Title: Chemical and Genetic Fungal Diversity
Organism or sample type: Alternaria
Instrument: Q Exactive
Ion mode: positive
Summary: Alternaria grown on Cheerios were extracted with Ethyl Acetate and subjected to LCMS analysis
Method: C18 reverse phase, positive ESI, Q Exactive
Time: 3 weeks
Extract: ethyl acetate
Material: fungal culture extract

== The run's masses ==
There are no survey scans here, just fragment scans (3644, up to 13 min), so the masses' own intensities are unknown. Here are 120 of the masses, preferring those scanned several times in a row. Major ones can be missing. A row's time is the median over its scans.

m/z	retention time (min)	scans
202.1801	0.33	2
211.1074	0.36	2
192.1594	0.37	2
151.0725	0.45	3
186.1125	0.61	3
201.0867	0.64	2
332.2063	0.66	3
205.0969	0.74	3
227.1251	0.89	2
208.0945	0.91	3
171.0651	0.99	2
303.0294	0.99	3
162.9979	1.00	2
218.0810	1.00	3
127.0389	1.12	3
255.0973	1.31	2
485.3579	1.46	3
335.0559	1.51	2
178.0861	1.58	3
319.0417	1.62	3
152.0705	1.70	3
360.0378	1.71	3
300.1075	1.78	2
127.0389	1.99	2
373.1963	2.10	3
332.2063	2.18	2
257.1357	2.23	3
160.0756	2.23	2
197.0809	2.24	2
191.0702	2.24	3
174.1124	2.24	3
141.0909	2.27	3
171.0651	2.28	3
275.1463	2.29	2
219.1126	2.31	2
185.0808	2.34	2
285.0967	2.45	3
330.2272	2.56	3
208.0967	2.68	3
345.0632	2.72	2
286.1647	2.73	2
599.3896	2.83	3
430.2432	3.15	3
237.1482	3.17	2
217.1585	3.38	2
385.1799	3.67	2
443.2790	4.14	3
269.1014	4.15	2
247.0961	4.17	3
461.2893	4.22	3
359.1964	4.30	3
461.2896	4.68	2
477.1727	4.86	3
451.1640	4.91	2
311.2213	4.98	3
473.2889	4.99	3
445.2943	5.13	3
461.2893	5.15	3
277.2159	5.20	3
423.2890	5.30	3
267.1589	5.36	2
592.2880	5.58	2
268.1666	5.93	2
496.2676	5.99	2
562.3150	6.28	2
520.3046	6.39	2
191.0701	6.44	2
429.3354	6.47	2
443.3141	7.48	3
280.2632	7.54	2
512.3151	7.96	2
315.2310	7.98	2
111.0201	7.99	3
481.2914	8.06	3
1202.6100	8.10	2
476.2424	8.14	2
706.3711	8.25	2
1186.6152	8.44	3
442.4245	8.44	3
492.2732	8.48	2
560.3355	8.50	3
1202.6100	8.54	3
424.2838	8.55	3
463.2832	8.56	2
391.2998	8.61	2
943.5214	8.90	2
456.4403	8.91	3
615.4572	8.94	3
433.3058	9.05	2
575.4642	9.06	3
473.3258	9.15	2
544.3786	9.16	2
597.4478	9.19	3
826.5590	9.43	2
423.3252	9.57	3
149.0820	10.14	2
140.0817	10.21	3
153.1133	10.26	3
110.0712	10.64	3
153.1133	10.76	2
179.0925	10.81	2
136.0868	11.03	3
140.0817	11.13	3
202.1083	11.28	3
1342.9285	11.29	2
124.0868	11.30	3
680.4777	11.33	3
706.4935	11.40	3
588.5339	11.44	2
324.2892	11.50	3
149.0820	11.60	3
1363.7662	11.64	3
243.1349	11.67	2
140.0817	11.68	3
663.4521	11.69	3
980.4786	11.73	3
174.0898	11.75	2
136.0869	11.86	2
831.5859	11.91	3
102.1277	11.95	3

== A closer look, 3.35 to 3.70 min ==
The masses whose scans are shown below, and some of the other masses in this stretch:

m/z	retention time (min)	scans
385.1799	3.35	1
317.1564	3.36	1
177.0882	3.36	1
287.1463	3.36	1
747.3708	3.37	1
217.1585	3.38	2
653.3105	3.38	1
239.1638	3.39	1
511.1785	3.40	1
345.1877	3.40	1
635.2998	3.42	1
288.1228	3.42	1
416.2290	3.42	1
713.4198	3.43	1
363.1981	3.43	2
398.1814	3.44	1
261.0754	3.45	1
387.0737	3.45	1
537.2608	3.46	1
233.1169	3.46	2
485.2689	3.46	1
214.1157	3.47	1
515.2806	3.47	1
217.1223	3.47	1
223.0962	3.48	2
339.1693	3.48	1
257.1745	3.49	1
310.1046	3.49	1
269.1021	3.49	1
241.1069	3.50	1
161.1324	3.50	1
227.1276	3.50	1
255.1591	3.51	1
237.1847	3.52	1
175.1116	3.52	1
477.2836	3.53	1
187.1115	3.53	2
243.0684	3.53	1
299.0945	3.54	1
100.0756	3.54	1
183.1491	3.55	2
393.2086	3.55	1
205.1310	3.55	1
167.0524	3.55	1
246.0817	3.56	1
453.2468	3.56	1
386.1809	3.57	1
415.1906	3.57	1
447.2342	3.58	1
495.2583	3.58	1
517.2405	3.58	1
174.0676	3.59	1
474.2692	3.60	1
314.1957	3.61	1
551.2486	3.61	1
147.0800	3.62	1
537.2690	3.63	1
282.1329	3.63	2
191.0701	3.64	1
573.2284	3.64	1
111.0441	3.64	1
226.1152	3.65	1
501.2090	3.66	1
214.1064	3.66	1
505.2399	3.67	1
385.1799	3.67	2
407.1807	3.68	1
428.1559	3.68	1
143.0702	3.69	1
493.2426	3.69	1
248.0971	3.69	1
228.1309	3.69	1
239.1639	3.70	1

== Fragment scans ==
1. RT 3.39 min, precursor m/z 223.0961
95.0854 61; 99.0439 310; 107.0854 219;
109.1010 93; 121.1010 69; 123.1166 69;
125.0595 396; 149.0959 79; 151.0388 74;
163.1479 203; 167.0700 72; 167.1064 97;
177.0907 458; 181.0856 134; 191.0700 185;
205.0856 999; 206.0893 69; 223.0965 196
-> Ion C12H15O4+, likely [M+H]+ of C12H14O4; structure open.
Peaks: 95.0854 = C7H11+; 99.0439 = C5H7O2+; 107.0854 = C8H11+; 109.1010 = C8H13+; 123.1166 = C9H15+; 125.0595 = C7H9O2+; 149.0959 = C10H13O+; 151.0388 = C8H7O3+; 167.0700 = C9H11O3+; 167.1064 = C10H15O2+; 177.0907 = C11H13O2+; 181.0856 = C10H13O3+; 191.0700 = C11H11O3+; 205.0856 = C12H13O3+; 223.0965 = C12H15O4+ (precursor)
Candidates for C12H14O4 [M+H]+, with the chance of each: 2-ethyl-2,7-dihydroxy-5-methyl-3H-chromen-4-one, CCC1(O)CC(=O)c2c(C)cc(O)cc2O1 0.05; 3-[(2R)-2,5-dimethyl-1,3-benzodioxol-2-yl]propanoic acid, Cc1ccc2c(c1)OC(C)(CCC(=O)O)O2 0.04; 1-(2,4,6-trihydroxy-3-prop-1-en-2-ylphenyl)propan-1-one, C=C(C)c1c(O)cc(O)c(C(=O)CC)c1O 0.03; none of these 0.88

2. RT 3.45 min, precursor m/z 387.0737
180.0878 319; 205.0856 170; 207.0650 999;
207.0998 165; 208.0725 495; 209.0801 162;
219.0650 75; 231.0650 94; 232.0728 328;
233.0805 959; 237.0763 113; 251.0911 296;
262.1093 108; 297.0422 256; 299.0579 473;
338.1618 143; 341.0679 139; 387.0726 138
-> Likely metal adduct ion.

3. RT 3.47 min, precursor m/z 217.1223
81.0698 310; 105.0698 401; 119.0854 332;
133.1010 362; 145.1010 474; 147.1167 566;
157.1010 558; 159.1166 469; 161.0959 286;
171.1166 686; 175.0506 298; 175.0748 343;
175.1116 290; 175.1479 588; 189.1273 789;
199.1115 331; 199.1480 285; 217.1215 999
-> The ion is C14H17O2+.
Peaks: 81.0698 = C6H9+; 105.0698 = C8H9+; 119.0854 = C9H11+; 133.1010 = C10H13+; 145.1010 = C11H13+; 147.1167 = C11H15+; 157.1010 = C12H13+; 159.1166 = C12H15+; 161.0959 = C11H13O+; 171.1166 = C13H15+; 175.0748 = C11H11O2+; 175.1116 = C12H15O+; 189.1273 = C13H17O+; 199.1115 = C14H15O+; 217.1215 = C14H17O2+ (precursor)

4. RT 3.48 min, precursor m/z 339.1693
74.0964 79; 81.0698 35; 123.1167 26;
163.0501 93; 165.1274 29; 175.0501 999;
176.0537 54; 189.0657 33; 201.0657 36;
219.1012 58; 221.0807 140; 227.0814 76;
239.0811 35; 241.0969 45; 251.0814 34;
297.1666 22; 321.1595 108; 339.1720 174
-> Losses from the precursor: H2O to 321.1595. Ranked ion formulas (unconfirmed): C20H23N2O3+, score 0.86; C12H27N4O5S+, score 0.08. If right, neutral C20H22N2O3, [M+H]+. Assuming C20H23N2O3+: peaks explained: 321.1595 C20H21N2O2+, 241.0969 C14H13N2O2+, 227.0814 C13H11N2O2+, 219.1012 C13H15O3+, 175.0501 C9H7N2O2+, 163.0501 C8H7N2O2+, 74.0964 C4H12N+.

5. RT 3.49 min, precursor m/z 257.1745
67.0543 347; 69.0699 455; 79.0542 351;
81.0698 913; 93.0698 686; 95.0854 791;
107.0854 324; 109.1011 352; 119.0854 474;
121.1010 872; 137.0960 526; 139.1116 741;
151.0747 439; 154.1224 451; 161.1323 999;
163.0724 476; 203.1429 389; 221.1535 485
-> The ion is C14H25O4+.
Peaks: 67.0543 = C5H7+; 69.0699 = C5H9+; 79.0542 = C6H7+; 81.0698 = C6H9+; 93.0698 = C7H9+; 95.0854 = C7H11+; 107.0854 = C8H11+; 109.1011 = C8H13+; 119.0854 = C9H11+; 137.0960 = C9H13O+; 139.1116 = C9H15O+; 161.1323 = C12H17+; 203.1429 = C14H19O+; 221.1535 = C14H21O2+

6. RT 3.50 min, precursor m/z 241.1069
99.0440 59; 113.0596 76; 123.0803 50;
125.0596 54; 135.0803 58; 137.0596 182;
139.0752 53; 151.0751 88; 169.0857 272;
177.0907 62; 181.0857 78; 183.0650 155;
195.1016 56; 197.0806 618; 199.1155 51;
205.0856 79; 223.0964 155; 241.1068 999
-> Ion C12H17O5+, likely [M+H]+ of C12H16O5; structure open.
Peaks: 99.0440 = C5H7O2+; 113.0596 = C6H9O2+; 123.0803 = C8H11O+; 125.0596 = C7H9O2+; 135.0803 = C9H11O+; 137.0596 = C8H9O2+; 139.0752 = C8H11O2+; 151.0751 = C9H11O2+; 169.0857 = C9H13O3+; 177.0907 = C11H13O2+; 181.0857 = C10H13O3+; 183.0650 = C9H11O4+; 195.1016 = C11H15O3+; 197.0806 = C10H13O4+; 205.0856 = C12H13O3+; 223.0964 = C12H15O4+; 241.1068 = C12H17O5+ (precursor)

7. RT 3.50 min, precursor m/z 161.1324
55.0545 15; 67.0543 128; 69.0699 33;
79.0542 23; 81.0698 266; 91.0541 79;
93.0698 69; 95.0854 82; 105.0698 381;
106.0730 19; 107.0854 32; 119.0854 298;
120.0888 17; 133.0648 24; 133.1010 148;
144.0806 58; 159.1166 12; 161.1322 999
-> The ion is C12H17+.
Peaks: 67.0543 = C5H7+; 69.0699 = C5H9+; 79.0542 = C6H7+; 81.0698 = C6H9+; 91.0541 = C7H7+; 93.0698 = C7H9+; 95.0854 = C7H11+; 105.0698 = C8H9+; 107.0854 = C8H11+; 119.0854 = C9H11+; 133.1010 = C10H13+; 161.1322 = C12H17+ (precursor)

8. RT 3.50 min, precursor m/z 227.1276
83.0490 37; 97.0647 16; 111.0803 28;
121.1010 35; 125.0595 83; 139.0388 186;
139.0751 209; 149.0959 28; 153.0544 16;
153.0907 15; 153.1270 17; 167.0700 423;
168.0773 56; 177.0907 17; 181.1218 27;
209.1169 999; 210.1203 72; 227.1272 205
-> The ion is C12H19O4+. Class: Pyrans.
Peaks: 125.0595 = C7H9O2+; 139.0388 = C7H7O3+; 139.0751 = C8H11O2+; 167.0700 = C9H11O3+; 209.1169 = C12H17O3+; 227.1272 = C12H19O4+ (precursor)

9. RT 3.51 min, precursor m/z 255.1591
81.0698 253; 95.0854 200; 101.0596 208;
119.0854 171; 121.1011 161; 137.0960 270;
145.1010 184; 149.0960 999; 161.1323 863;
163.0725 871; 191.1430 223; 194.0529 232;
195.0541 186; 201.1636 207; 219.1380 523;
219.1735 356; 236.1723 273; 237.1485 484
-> Ion C14H23O4+, likely [M+H]+ of C14H22O4; structure open.
Peaks: 81.0698 = C6H9+; 95.0854 = C7H11+; 101.0596 = C5H9O2+; 119.0854 = C9H11+; 137.0960 = C9H13O+; 145.1010 = C11H13+; 149.0960 = C10H13O+; 161.1323 = C12H17+; 191.1430 = C13H19O+; 219.1380 = C14H19O2+; 237.1485 = C14H21O3+

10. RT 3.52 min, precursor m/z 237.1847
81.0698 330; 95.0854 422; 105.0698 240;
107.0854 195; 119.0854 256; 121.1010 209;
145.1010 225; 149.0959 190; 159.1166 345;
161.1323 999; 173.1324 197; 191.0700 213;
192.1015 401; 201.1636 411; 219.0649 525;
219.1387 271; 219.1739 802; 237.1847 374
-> Ion C15H25O2+, likely [M+H]+ of C15H24O2; structure open.
Peaks: 81.0698 = C6H9+; 95.0854 = C7H11+; 105.0698 = C8H9+; 107.0854 = C8H11+; 119.0854 = C9H11+; 149.0959 = C10H13O+; 159.1166 = C12H15+; 161.1323 = C12H17+; 173.1324 = C13H17+; 201.1636 = C15H21+; 219.1739 = C15H23O+; 237.1847 = C15H25O2+ (precursor)

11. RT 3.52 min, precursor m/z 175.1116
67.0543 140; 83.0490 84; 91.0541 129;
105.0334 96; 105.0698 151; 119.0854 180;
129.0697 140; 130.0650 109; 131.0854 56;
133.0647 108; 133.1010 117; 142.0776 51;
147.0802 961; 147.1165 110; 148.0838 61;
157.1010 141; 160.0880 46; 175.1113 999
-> The ion is C12H15O+.
Peaks: 67.0543 = C5H7+; 83.0490 = C5H7O+; 91.0541 = C7H7+; 105.0334 = C7H5O+; 105.0698 = C8H9+; 119.0854 = C9H11+; 129.0697 = C10H9+; 131.0854 = C10H11+; 133.0647 = C9H9O+; 133.1010 = C10H13+; 147.0802 = C10H11O+; 147.1165 = C11H15+; 157.1010 = C12H13+; 175.1113 = C12H15O+ (precursor)

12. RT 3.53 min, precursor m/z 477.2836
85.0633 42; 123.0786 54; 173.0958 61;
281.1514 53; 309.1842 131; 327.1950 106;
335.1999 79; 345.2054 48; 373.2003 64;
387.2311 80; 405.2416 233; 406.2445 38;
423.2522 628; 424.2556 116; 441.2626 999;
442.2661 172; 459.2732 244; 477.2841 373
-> The ion is C27H41O7+.
Peaks: 173.0958 = C12H13O+; 327.1950 = C21H27O3+; 345.2054 = C21H29O4+; 373.2003 = C22H29O5+; 387.2311 = C27H31O2+; 405.2416 = C27H33O3+; 423.2522 = C27H35O4+; 441.2626 = C27H37O5+; 459.2732 = C27H39O6+; 477.2841 = C27H41O7+ (precursor)

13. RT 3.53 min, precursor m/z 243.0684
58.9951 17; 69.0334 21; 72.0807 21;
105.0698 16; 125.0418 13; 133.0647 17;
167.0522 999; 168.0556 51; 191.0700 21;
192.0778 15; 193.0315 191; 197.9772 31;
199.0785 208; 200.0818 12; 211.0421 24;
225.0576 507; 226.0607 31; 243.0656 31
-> Ion C11H15O4S+, likely [M+H]+ of C11H14O4S; structure open.
Peaks: 167.0522 = C9H11OS+; 193.0315 = C10H9O2S+; 199.0785 = C10H15O2S+; 225.0576 = C11H13O3S+; 243.0656 = C11H15O4S+ (precursor)
Candidates for C11H14O4S [M+H]+, with the chance of each: COC(=CC(=O)O)C1=C(C)SC(C)CC1=O 0.44; COC(=CC(=O)O)C1=C(C)SC(=O)CC1C 0.18; 3,4-diethyl-5-methoxycarbonylthiophene-2-carboxylic acid, CCc1c(C(=O)O)sc(C(=O)OC)c1CC 0.03; none of these 0.35

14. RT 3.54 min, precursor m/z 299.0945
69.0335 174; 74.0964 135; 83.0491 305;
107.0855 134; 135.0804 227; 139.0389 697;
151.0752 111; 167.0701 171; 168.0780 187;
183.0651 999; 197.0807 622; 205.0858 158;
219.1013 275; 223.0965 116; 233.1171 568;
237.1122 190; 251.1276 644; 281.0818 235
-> Ion C14H19O5S+, likely [M+H]+ of C14H18O5S; structure open.
Peaks: 69.0335 = C4H5O+; 83.0491 = C5H7O+; 107.0855 = C8H11+; 135.0804 = C9H11O+; 139.0389 = C7H7O3+; 151.0752 = C9H11O2+; 167.0701 = C9H11O3+; 168.0780 = C9H12O3+•; 183.0651 = C9H11O4+; 197.0807 = C10H13O4+; 205.0858 = C12H13O3+; 219.1013 = C13H15O3+; 223.0965 = C12H15O4+; 233.1171 = C14H17O3+; 237.1122 = C13H17O4+; 251.1276 = C14H19O4+

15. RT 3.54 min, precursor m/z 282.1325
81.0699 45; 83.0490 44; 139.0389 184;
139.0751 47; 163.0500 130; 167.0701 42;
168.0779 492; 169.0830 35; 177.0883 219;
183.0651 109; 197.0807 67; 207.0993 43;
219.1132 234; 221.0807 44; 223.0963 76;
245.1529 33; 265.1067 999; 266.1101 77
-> Ion C14H20NO5+, likely [M+NH4]+ of C14H16O5; structure open.
Peaks: 81.0699 = C6H9+; 83.0490 = C5H7O+; 139.0389 = C7H7O3+; 139.0751 = C8H11O2+; 167.0701 = C9H11O3+; 168.0779 = C9H12O3+•; 183.0651 = C9H11O4+; 197.0807 = C10H13O4+; 221.0807 = C12H13O4+; 223.0963 = C12H15O4+; 265.1067 = C14H17O5+
Candidates for C14H16O5 [M+NH4]+, with the chance of each: COc1cc(C(C)C2OC(=O)C=C2C)oc(=O)c1C 0.48; Infectopyrone, COc1cc(C(C)=CC(C)=CC(=O)O)oc(=O)c1C 0.03; none of these 0.49

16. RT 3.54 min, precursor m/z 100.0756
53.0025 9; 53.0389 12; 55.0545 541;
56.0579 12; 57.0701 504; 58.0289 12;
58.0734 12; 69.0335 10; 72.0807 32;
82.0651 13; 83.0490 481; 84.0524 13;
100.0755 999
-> The ion is C5H10NO+.
Peaks: 55.0545 = C4H7+; 57.0701 = C4H9+; 72.0807 = C4H10N+; 83.0490 = C5H7O+; 100.0755 = C5H10NO+ (precursor)

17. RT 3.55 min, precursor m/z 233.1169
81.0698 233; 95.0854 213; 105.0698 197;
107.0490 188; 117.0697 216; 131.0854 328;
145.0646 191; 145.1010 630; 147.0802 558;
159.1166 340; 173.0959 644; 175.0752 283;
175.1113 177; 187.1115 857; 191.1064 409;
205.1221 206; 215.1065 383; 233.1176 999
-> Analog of Terrecyclic Acid (C=C1C(=O)CC2C3CCC(C(=O)O)C12CC3(C)C); mass difference -16.0313, -CH4. That gives C14H16O3 ([M+H]+). Treat the relationship as a lead only.
Peaks: 95.0854 = C7H11+; 105.0698 = C8H9+; 107.0490 = C7H7O+; 117.0697 = C9H9+; 131.0854 = C10H11+; 145.0646 = C10H9O+; 145.1010 = C11H13+; 147.0802 = C10H11O+; 159.1166 = C12H15+; 173.0959 = C12H13O+; 175.0752 = C11H11O2+; 175.1113 = C12H15O+; 187.1115 = C13H15O+; 191.1064 = C12H15O2+; 205.1221 = C13H17O2+; 215.1065 = C14H15O2+; 233.1176 = C14H17O3+ (precursor)

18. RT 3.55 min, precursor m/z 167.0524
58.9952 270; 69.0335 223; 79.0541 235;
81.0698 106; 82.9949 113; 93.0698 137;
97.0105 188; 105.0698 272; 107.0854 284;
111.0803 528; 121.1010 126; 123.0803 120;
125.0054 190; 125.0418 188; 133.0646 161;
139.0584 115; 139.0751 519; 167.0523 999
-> Best ion formula, uncertain: C9H11OS+.
Peaks: 58.9952 = C2H3S+; 69.0335 = C4H5O+; 79.0541 = C6H7+; 81.0698 = C6H9+; 82.9949 = C4H3S+; 93.0698 = C7H9+; 97.0105 = C5H5S+; 105.0698 = C8H9+; 107.0854 = C8H11+; 123.0803 = C8H11O+; 125.0054 = C6H5OS+; 125.0418 = C7H9S+; 133.0646 = C9H9O+; 139.0584 = C8H11S+; 167.0523 = C9H11OS+ (precursor)

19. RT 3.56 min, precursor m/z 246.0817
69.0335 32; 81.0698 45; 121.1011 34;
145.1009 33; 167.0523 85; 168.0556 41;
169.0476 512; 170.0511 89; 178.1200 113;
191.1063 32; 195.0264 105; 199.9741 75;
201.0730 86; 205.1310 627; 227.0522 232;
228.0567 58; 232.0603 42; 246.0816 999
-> No annotation.

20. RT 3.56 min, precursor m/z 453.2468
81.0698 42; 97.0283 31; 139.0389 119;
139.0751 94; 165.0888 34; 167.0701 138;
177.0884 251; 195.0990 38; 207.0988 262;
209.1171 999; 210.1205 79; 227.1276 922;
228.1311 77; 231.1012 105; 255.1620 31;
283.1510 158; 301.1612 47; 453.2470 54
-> The ion is C24H37O8+.
Peaks: 81.0698 = C6H9+; 139.0389 = C7H7O3+; 139.0751 = C8H11O2+; 167.0701 = C9H11O3+; 209.1171 = C12H17O3+; 227.1276 = C12H19O4+; 231.1012 = C14H15O3+; 453.2470 = C24H37O8+ (precursor)

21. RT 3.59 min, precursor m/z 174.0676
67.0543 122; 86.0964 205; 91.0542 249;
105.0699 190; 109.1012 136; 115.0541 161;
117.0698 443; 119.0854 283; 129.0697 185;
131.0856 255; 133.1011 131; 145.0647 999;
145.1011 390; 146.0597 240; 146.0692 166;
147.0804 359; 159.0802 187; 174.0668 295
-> Small ions: 129.0697 C10H9+, 117.0698 C9H9+, 115.0541 C9H7+, 109.1012 C8H13+, 105.0699 C8H9+, 91.0542 C7H7+, 86.0964 C5H12N+, 67.0543 C5H7+. Possible markers: 91.0542 (benzyl or tropylium), 86.0964 (leucine or isoleucine immonium).

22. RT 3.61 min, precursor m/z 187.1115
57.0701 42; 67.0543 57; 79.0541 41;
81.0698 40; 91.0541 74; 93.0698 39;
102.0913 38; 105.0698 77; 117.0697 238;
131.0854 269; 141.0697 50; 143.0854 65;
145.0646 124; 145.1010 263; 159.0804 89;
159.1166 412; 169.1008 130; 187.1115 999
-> The ion is C13H15O+.
Peaks: 57.0701 = C4H9+; 67.0543 = C5H7+; 79.0541 = C6H7+; 81.0698 = C6H9+; 91.0541 = C7H7+; 93.0698 = C7H9+; 105.0698 = C8H9+; 117.0697 = C9H9+; 131.0854 = C10H11+; 141.0697 = C11H9+; 143.0854 = C11H11+; 145.0646 = C10H9O+; 145.1010 = C11H13+; 159.0804 = C11H11O+; 159.1166 = C12H15+; 169.1008 = C13H13+; 187.1115 = C13H15O+ (precursor)

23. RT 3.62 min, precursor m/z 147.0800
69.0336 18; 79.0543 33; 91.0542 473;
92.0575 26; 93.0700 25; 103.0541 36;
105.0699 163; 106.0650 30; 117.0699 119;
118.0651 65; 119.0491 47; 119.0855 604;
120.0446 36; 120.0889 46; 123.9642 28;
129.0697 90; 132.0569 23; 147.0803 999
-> The ion is C10H11O+.
Peaks: 79.0543 = C6H7+; 91.0542 = C7H7+; 93.0700 = C7H9+; 103.0541 = C8H7+; 105.0699 = C8H9+; 117.0699 = C9H9+; 119.0491 = C8H7O+; 119.0855 = C9H11+; 129.0697 = C10H9+; 147.0803 = C10H11O+ (precursor)

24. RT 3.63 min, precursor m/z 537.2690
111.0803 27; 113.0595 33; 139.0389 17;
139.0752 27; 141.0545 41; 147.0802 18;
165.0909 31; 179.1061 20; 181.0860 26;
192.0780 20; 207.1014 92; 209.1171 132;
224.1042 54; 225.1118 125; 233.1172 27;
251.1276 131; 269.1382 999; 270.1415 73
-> The ion is C28H41O10+.
Peaks: 141.0545 = C7H9O3+; 207.1014 = C12H15O3+; 209.1171 = C12H17O3+; 225.1118 = C12H17O4+; 251.1276 = C14H19O4+; 269.1382 = C14H21O5+

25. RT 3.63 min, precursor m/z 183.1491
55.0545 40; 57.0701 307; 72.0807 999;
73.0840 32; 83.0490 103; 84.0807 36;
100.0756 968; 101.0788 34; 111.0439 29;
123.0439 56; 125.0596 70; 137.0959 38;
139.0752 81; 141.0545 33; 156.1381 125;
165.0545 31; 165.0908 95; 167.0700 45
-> The ion is C10H19N2O+.
Peaks: 57.0701 = C4H9+; 72.0807 = C4H10N+; 83.0490 = C5H7O+; 100.0756 = C5H10NO+; 156.1381 = C9H18NO+

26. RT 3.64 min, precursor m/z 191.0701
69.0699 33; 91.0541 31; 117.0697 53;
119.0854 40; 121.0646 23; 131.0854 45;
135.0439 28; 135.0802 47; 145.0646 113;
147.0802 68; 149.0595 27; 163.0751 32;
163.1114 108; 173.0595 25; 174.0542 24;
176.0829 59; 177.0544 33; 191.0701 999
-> The ion is C11H11O3+.
Peaks: 91.0541 = C7H7+; 117.0697 = C9H9+; 119.0854 = C9H11+; 121.0646 = C8H9O+; 135.0439 = C8H7O2+; 135.0802 = C9H11O+; 145.0646 = C10H9O+; 147.0802 = C10H11O+; 149.0595 = C9H9O2+; 163.0751 = C10H11O2+; 173.0595 = C11H9O2+; 177.0544 = C10H9O3+; 191.0701 = C11H11O3+ (precursor)

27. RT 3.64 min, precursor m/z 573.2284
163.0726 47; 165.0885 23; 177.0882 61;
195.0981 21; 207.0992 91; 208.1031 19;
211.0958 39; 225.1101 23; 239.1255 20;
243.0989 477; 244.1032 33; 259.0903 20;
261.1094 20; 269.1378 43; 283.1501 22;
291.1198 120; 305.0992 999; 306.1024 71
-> Best ion formula, uncertain: C28H38NaO11+. This ion alone may not settle the call.
Peaks: 163.0726 = C8H12NaO2+; 177.0882 = C9H14NaO2+; 207.0992 = C10H16NaO3+; 243.0989 = C13H16NaO3+; 269.1378 = C14H21O5+; 291.1198 = C14H20NaO5+; 305.0992 = C14H18NaO6+

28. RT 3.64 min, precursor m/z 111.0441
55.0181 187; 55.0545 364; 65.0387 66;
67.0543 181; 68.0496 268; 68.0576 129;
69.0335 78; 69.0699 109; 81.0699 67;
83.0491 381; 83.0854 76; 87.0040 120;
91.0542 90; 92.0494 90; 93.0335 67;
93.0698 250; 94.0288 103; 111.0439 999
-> The ion is C6H7O2+.

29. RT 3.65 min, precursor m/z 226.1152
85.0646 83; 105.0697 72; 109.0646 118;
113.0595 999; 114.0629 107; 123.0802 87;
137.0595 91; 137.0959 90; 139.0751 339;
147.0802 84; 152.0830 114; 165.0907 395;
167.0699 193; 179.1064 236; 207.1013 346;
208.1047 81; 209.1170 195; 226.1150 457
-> Ion C12H17O4+, likely [M+H]+ of C12H16O4; structure open. The selected precursor is its M+1 isotope peak.

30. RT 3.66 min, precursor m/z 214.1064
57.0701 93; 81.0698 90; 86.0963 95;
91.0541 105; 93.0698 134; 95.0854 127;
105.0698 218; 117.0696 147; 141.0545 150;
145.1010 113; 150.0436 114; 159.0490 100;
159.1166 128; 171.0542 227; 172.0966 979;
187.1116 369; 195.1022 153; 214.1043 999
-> Ion C10H16NO4+, likely [M+H]+ of C10H15NO4; structure open. This scan alone may not settle the call.
Peaks: 57.0701 = C4H9+; 81.0698 = C6H9+; 86.0963 = C5H12N+; 91.0541 = C7H7+; 93.0698 = C7H9+; 95.0854 = C7H11+; 105.0698 = C8H9+; 117.0696 = C9H9+; 141.0545 = C7H9O3+; 172.0966 = C8H14NO3+

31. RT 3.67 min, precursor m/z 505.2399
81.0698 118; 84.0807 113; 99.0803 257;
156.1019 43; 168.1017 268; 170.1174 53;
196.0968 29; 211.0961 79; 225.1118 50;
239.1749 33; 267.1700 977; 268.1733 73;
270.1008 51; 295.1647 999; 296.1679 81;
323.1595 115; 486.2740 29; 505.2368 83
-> Small ions: 170.1174 C9H16NO2+, 99.0803 C6H11O+, 84.0807 C5H10N+, 81.0698 C6H9+. Ranked ion formulas (unconfirmed): C23H41N2O6S2+, score 0.13.

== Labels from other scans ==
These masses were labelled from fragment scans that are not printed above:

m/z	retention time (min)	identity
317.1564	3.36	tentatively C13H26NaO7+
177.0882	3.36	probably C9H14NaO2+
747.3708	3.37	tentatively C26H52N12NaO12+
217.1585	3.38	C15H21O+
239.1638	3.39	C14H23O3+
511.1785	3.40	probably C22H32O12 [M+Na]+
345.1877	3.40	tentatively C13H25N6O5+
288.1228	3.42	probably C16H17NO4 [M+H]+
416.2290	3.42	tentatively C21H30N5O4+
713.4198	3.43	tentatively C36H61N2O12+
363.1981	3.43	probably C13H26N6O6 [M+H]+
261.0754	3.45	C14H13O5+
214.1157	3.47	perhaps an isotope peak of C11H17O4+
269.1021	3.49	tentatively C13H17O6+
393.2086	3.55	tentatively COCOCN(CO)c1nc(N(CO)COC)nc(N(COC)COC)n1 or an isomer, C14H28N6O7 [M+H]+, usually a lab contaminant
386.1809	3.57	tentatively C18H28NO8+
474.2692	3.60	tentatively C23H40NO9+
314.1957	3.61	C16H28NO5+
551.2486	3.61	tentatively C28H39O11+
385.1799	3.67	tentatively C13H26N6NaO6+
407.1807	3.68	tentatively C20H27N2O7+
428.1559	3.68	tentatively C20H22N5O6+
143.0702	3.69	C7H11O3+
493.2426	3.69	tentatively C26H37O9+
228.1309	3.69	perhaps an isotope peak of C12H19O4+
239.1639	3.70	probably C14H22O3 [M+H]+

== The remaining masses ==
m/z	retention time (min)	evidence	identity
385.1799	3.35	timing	probably [M+Na]+ of the molecule that gives 363.1981 (C13H26N6O6)
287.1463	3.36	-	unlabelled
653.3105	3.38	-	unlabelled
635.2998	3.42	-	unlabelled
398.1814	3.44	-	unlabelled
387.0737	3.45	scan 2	probably a metal adduct ion
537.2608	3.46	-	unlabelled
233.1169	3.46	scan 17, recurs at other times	probably C14H16O3 [M+H]+ (perhaps background, or a peak's tail)
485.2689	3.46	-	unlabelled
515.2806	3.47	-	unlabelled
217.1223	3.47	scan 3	C14H17O2+
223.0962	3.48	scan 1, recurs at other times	probably C12H14O4 [M+H]+ (perhaps background, or a peak's tail)
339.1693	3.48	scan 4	unlabelled
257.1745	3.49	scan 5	C14H25O4+
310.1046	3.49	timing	probably [M+Na]+ of the molecule that gives 288.1228 (C16H17NO4)
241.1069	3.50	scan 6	probably C12H16O5 [M+H]+
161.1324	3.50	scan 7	C12H17+
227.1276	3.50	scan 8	C12H19O4+
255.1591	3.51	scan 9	probably C14H22O4 [M+H]+
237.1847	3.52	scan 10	probably C15H24O2 [M+H]+
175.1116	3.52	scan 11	C12H15O+
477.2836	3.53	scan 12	C27H41O7+
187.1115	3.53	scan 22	C13H15O+
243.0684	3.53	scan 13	probably C11H14O4S [M+H]+
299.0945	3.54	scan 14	probably C14H18O5S [M+H]+
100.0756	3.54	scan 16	C5H10NO+
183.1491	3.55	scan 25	C10H19N2O+
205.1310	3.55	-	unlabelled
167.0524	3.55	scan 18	tentatively C9H11OS+
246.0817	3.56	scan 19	unlabelled
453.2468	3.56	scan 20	C24H37O8+
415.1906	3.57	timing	probably [M+Na]+ of the molecule that gives 393.2086 (tentatively COCOCN(CO)c1nc(N(CO)COC)nc(N(COC)COC)n1 or an isomer), usually a lab contaminant
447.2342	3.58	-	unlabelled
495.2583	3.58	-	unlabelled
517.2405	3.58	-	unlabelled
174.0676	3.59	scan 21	unlabelled
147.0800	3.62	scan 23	C10H11O+
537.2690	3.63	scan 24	C28H41O10+
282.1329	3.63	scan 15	probably C14H16O5 [M+NH4]+
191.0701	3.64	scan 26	C11H11O3+
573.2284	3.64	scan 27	tentatively C28H38NaO11+
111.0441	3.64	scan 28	probably C6H7O2+
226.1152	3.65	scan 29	perhaps an isotope peak of C12H17O4+
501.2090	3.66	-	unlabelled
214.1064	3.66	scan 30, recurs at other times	probably C10H15NO4 [M+H]+ (perhaps background, or a peak's tail)
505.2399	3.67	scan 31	unlabelled
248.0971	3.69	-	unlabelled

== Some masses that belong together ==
- At 3.42 min, 2 masses probably come from one molecule, C16H17NO4: 288.1228 [M+H]+ and 310.1046 [M+Na]+.
- At 3.43 min, 2 masses probably come from one molecule, C13H26N6O6: 363.1981 [M+H]+ and 385.1799 [M+Na]+.
- At 3.55 min, 2 masses probably come from one molecule, tentatively COCOCN(CO)c1nc(N(CO)COC)nc(N(COC)COC)n1 or an isomer (C14H28N6O7), usually a lab contaminant: 393.2086 [M+H]+ and 415.1906 [M+Na]+.